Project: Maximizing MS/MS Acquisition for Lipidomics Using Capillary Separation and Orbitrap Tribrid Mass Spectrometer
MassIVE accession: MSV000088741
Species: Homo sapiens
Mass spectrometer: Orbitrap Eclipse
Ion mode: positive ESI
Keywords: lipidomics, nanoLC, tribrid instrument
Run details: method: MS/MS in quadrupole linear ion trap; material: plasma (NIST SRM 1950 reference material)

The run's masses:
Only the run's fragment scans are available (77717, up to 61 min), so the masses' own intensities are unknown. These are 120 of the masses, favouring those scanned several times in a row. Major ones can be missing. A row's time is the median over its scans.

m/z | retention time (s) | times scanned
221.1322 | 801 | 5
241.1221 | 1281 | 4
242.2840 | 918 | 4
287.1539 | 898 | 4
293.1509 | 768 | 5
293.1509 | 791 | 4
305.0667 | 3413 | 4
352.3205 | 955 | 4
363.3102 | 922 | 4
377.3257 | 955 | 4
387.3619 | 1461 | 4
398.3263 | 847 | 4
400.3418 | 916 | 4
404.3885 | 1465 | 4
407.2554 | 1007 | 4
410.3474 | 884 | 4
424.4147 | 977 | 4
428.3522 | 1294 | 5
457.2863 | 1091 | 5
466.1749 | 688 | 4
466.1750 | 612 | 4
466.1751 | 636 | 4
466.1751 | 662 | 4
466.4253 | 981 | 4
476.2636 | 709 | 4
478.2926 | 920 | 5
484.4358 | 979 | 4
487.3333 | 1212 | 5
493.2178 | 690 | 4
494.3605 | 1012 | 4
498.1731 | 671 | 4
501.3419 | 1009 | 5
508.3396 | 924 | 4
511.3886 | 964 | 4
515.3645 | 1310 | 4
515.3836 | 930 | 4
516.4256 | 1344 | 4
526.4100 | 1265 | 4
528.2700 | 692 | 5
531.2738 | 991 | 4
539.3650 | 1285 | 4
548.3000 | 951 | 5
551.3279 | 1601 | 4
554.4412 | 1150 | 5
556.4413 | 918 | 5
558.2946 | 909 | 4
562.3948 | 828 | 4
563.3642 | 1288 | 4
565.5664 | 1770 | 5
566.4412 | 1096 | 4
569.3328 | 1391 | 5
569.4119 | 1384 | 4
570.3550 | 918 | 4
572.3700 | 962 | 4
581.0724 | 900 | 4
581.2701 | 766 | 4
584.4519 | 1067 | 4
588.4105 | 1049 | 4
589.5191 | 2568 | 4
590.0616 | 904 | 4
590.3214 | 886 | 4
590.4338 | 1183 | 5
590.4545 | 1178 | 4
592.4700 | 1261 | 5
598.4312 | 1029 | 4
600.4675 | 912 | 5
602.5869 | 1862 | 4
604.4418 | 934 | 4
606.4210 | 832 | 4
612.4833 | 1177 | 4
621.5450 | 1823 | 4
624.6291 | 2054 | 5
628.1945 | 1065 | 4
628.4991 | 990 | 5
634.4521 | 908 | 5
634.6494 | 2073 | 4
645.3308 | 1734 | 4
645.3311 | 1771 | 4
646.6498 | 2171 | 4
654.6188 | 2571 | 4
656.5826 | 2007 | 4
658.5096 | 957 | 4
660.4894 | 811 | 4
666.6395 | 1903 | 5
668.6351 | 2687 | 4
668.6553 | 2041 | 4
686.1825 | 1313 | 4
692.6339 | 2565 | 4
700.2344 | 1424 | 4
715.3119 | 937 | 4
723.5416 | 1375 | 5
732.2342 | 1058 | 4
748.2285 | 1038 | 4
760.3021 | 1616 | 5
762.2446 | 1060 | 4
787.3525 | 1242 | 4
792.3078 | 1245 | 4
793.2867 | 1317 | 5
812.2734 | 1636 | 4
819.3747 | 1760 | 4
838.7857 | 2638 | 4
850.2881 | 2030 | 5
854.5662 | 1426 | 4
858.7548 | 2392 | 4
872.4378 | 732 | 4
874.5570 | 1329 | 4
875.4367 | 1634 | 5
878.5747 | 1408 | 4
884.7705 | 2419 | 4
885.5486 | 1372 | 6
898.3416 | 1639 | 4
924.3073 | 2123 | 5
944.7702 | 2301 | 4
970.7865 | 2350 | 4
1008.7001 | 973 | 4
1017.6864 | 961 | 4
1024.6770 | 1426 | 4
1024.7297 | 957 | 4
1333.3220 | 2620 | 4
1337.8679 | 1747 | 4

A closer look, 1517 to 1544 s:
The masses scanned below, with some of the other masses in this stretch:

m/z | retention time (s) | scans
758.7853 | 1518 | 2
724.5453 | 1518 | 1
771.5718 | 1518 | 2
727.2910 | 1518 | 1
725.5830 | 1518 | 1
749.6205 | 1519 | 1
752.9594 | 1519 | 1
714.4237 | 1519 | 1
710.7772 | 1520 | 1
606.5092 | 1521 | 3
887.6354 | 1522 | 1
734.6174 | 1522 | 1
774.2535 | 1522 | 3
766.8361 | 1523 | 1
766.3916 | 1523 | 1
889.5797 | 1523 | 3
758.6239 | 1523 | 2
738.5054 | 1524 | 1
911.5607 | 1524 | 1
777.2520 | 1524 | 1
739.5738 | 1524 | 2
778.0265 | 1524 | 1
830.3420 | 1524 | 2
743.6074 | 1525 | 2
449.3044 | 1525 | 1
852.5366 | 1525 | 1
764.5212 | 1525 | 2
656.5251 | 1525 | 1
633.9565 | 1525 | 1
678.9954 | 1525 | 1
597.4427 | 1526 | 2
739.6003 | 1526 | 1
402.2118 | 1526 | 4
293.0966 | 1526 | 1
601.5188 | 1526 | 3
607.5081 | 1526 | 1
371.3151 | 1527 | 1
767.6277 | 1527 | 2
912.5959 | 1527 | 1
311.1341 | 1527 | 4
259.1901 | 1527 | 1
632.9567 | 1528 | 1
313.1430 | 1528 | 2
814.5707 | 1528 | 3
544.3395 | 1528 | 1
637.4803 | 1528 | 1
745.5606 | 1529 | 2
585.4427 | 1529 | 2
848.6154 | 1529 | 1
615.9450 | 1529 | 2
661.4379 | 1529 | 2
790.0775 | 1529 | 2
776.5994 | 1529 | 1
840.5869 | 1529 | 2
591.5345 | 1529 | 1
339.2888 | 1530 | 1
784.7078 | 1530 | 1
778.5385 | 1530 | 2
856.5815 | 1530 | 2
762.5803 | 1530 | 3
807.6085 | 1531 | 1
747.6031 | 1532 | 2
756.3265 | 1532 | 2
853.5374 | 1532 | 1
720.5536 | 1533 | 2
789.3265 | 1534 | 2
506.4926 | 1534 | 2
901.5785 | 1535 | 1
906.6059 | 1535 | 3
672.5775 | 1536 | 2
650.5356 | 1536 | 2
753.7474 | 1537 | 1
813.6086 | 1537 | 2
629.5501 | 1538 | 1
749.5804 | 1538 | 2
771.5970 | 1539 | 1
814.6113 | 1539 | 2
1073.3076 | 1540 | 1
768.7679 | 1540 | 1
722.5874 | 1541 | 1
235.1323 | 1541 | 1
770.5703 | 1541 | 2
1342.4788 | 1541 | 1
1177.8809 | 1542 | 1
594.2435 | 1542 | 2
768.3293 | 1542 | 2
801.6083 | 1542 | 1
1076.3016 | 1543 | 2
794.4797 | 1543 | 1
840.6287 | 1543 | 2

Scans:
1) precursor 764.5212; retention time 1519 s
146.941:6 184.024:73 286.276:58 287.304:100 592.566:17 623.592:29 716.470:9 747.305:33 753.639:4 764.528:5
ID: Ion formula C41H76NNaO8P+; adduct and structure open. Another ion of the same compound would help confirm this. Some main peaks are unassigned, so the spectrum may be mixed.

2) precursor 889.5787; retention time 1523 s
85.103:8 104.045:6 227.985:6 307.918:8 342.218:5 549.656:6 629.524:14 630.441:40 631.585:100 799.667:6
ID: Tentatively the lipid PI 38:3 (C47H85O13P, [M+H]+). This scan alone may not settle the call. Estimated probability 0.56.
Peak assignments: 631.585 C38H79O6+ | 629.524 C37H74O5P+

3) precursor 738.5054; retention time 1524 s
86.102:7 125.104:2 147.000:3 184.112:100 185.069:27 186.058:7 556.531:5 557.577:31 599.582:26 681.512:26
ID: C39H74NNaO8P+; most likely C39H74NO8P as [M+Na]+. No structure assigned. Another ion of the same compound would help confirm this. Estimated probability 0.79.
Peak assignments: 184.112 C13H14N+

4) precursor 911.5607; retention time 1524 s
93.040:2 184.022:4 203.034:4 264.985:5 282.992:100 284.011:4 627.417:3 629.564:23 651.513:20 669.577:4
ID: Comes out with scan 2, and the two masses fit one molecule, C47H85O13P, as [M+H]+ there and [M+Na]+ here. The ion is then C47H85NaO13P+.

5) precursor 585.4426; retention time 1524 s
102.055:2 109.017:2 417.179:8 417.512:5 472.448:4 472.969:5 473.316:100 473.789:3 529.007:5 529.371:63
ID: Tentative composition C37H62O3P+. Estimated probability 0.54.
Peak assignments: 473.316 C29H46O3P+

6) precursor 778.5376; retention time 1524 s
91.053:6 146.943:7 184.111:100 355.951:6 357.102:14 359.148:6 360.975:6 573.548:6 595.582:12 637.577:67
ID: C44H77NO8P+; most likely C44H76NO8P as [M+H]+. No structure assigned. This scan alone may not settle the call. Estimated probability 0.84.
Peak assignments: 184.111 C13H14N+ | 91.053 C7H7+

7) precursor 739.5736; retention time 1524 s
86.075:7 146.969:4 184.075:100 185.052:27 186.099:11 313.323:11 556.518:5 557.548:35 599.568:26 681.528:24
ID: Ion formula C40H81N2NaO6P+; adduct and structure open. Another ion of the same compound would help confirm this. Estimated probability 0.91.
Peak assignments: 681.528 C37H75N2NaO5P+ loss of C3H6O | 184.075 C12H10NO+

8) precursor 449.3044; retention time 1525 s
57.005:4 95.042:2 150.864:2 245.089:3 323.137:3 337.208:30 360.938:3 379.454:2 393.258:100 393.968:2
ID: Ranked ion formulas (unconfirmed): C30H41O3+, score 0.20. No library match.

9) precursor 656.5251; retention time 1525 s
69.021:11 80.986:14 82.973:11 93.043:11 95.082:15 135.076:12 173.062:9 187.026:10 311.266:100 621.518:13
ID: Tentative composition C41H70NO5+. This scan alone may not settle the call. Some main peaks are unassigned, so the spectrum may be mixed.

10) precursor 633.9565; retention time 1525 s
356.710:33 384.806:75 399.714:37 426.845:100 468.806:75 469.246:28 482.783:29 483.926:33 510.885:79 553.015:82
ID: Reads as inorganic or metal-containing ion. Estimated probability 0.65.

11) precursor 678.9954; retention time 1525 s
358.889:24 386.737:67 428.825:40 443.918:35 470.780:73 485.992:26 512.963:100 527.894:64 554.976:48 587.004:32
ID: Reads as inorganic or metal-containing ion. Estimated probability 0.65.

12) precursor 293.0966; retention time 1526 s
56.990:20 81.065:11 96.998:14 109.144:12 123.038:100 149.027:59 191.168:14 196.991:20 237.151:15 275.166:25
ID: No confident formula. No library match.

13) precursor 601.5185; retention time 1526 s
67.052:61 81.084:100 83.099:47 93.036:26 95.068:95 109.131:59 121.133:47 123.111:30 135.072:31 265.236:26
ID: Ion formula C39H69O4+; adduct and structure open. This scan alone may not settle the call. Some main peaks are unassigned, so the spectrum may be mixed.

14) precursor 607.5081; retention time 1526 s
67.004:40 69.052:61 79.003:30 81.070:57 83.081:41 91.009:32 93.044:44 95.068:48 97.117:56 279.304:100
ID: No confident formula. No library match.

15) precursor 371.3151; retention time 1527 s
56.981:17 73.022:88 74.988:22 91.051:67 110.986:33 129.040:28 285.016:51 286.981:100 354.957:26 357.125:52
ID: No confident formula. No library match.

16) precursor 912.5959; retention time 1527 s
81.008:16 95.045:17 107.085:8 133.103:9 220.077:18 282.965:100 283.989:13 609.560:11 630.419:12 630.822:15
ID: Tentative composition C49H87NO12P+. Estimated probability 0.57.
Peak assignments: 609.560 C42H73O2+ | 107.085 C8H11+

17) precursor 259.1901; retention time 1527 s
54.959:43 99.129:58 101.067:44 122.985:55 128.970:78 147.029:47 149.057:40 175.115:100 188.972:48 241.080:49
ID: No confident formula. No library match.

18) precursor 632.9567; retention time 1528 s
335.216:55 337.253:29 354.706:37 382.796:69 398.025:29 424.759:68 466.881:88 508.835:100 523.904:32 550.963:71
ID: Reads as inorganic or metal-containing ion. Estimated probability 0.65.

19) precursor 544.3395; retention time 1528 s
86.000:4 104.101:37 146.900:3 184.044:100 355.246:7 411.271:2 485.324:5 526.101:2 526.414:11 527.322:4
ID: Tentative composition C28H51NO7P+.

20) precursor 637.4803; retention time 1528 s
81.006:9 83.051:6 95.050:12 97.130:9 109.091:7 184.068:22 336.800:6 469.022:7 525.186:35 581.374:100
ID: Ion formula C39H66NaO5+; adduct and structure open. Another ion of the same compound would help confirm this.

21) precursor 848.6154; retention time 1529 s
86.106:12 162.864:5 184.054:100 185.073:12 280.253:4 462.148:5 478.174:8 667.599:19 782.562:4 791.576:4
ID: Ion formula C49H87NO8P+; adduct and structure open. This scan alone may not settle the call. Some main peaks are unassigned, so the spectrum may be mixed.

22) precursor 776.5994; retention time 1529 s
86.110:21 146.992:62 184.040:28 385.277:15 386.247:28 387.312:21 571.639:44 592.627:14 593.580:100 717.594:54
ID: Tentative composition C42H84N2O8P+. The selected precursor is its M+1 isotope peak.

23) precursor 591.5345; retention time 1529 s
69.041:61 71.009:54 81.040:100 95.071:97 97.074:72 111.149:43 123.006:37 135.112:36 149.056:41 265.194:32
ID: Tentative composition C38H71O4+.

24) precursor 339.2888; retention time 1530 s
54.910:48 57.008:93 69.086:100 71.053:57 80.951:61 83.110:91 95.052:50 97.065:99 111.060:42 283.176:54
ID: Tentative composition C21H39O3+. This scan alone may not settle the call. Some main peaks are unassigned, so the spectrum may be mixed.

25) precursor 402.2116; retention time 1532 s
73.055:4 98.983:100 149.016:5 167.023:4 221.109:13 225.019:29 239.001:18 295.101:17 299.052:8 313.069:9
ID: Reads as siloxane background ion. This scan alone may not settle the call. Estimated probability 0.93.

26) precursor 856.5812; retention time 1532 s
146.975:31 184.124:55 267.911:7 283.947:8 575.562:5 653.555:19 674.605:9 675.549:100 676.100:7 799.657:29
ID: Tentatively the lipid PC 40:6 (C48H84NO8P, [M+Na]+). This scan alone may not settle the call. Estimated probability 0.57.

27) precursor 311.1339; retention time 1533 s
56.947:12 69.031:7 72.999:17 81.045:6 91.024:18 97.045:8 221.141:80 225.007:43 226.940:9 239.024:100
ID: Reads as siloxane background ion. This scan alone may not settle the call. Estimated probability 0.93.

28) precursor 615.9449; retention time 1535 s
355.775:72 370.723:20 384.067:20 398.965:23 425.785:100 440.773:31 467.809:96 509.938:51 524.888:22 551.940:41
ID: Reads as inorganic or metal-containing ion. Estimated probability 0.65.

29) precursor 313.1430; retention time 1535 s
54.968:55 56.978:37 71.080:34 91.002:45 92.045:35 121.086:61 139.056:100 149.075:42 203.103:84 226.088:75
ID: No confident formula. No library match.

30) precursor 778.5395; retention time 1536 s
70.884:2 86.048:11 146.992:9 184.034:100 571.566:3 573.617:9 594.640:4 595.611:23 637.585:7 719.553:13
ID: Tentative composition C44H77NO8P+. This scan alone may not settle the call.

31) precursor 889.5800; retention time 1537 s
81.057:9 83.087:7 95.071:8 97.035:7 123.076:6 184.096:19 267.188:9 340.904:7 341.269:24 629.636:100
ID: Tentative composition C47H86O13P+. Another ion of the same compound would help confirm this. Some main peaks are unassigned, so the spectrum may be mixed.

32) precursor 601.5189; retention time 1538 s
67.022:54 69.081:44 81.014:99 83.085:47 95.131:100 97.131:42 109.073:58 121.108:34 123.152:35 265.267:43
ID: Ion formula C39H69O4+; adduct and structure open. This scan alone may not settle the call. Some main peaks are unassigned, so the spectrum may be mixed.

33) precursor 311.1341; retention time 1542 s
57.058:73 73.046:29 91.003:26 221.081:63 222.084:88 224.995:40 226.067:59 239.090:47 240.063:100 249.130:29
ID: Reads as siloxane background ion. This scan alone may not settle the call. Estimated probability 0.93.

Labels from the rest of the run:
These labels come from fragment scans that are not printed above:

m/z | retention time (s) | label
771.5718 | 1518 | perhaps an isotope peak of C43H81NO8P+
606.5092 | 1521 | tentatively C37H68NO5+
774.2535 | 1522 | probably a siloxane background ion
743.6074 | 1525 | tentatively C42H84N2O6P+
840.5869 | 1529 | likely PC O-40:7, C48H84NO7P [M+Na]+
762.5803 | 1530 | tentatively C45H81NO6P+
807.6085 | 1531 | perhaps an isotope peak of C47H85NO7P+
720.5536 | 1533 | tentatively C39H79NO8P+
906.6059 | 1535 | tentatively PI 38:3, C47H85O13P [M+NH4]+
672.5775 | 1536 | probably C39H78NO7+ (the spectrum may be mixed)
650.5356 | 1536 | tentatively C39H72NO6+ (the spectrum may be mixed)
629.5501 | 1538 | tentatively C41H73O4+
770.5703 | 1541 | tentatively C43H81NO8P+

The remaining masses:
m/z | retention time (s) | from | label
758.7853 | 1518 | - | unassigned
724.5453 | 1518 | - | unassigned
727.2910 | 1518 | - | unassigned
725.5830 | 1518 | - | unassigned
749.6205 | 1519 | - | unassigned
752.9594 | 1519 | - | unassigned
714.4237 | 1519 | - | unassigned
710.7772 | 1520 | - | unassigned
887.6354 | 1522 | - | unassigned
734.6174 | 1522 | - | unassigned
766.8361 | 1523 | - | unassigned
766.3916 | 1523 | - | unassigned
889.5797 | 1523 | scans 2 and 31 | tentatively PI 38:3, C47H85O13P [M+H]+
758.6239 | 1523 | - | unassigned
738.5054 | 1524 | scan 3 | probably C39H74NO8P [M+Na]+
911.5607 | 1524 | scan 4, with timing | probably [M+Na]+ of the molecule that gives 889.5797 (tentatively PI 38:3)
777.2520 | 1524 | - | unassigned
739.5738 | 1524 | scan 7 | probably C40H81N2NaO6P+
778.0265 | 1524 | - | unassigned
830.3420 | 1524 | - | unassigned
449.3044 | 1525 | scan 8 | unassigned
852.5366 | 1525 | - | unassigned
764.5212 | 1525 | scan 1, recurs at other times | probably C41H76NNaO8P+ (the spectrum may be mixed) (perhaps background, or a peak's tail)
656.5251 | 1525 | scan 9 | tentatively C41H70NO5+ (the spectrum may be mixed)
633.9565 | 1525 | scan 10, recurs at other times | probably an inorganic or metal-containing ion (perhaps background, or a peak's tail)
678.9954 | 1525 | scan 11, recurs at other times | probably an inorganic or metal-containing ion (perhaps background, or a peak's tail)
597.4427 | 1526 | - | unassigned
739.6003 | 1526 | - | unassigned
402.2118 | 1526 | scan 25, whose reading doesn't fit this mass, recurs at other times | unassigned (perhaps background, or a peak's tail)
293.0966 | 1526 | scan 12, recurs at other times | unassigned (perhaps background, or a peak's tail)
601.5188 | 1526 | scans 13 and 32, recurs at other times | probably C39H69O4+ (the spectrum may be mixed) (perhaps background, or a peak's tail)
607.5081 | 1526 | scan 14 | unassigned
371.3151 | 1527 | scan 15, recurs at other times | unassigned (perhaps background, or a peak's tail)
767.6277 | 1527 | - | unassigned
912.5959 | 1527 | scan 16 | tentatively C49H87NO12P+
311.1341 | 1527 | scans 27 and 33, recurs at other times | probably a siloxane background ion (perhaps background, or a peak's tail)
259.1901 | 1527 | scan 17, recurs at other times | unassigned (perhaps background, or a peak's tail)
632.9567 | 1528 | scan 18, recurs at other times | probably an inorganic or metal-containing ion (perhaps background, or a peak's tail)
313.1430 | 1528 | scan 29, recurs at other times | unassigned (perhaps background, or a peak's tail)
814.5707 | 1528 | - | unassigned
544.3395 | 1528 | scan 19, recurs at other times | tentatively C28H51NO7P+ (perhaps background, or a peak's tail)
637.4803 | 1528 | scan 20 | probably C39H66NaO5+
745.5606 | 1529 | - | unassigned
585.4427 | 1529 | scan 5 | tentatively C37H62O3P+
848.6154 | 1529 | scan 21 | probably C49H87NO8P+ (the spectrum may be mixed)
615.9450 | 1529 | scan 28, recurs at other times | probably an inorganic or metal-containing ion (perhaps background, or a peak's tail)
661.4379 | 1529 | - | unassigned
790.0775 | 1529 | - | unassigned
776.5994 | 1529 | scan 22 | perhaps an isotope peak of C42H84N2O8P+
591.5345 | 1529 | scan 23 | tentatively C38H71O4+
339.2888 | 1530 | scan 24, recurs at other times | tentatively C21H39O3+ (the spectrum may be mixed) (perhaps background, or a peak's tail)
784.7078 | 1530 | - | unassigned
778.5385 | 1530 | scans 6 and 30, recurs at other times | probably C44H76NO8P [M+H]+ (perhaps background, or a peak's tail)
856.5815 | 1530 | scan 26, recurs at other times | tentatively PC 40:6, C48H84NO8P [M+Na]+ (perhaps background, or a peak's tail)
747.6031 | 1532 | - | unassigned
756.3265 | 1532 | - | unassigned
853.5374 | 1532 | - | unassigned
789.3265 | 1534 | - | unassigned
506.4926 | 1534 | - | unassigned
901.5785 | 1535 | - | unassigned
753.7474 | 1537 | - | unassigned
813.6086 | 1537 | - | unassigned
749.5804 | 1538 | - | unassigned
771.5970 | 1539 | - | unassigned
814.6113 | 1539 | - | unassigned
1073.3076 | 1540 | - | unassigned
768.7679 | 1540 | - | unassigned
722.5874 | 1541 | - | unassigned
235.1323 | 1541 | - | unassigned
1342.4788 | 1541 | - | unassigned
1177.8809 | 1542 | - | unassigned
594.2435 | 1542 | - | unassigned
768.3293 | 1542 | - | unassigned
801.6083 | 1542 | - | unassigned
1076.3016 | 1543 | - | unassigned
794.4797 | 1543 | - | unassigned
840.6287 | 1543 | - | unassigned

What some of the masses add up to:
- At 1523 s, 2 masses probably come from one molecule, tentatively PI 38:3 (C47H85O13P): 889.5797 [M+H]+ and 911.5607 [M+Na]+.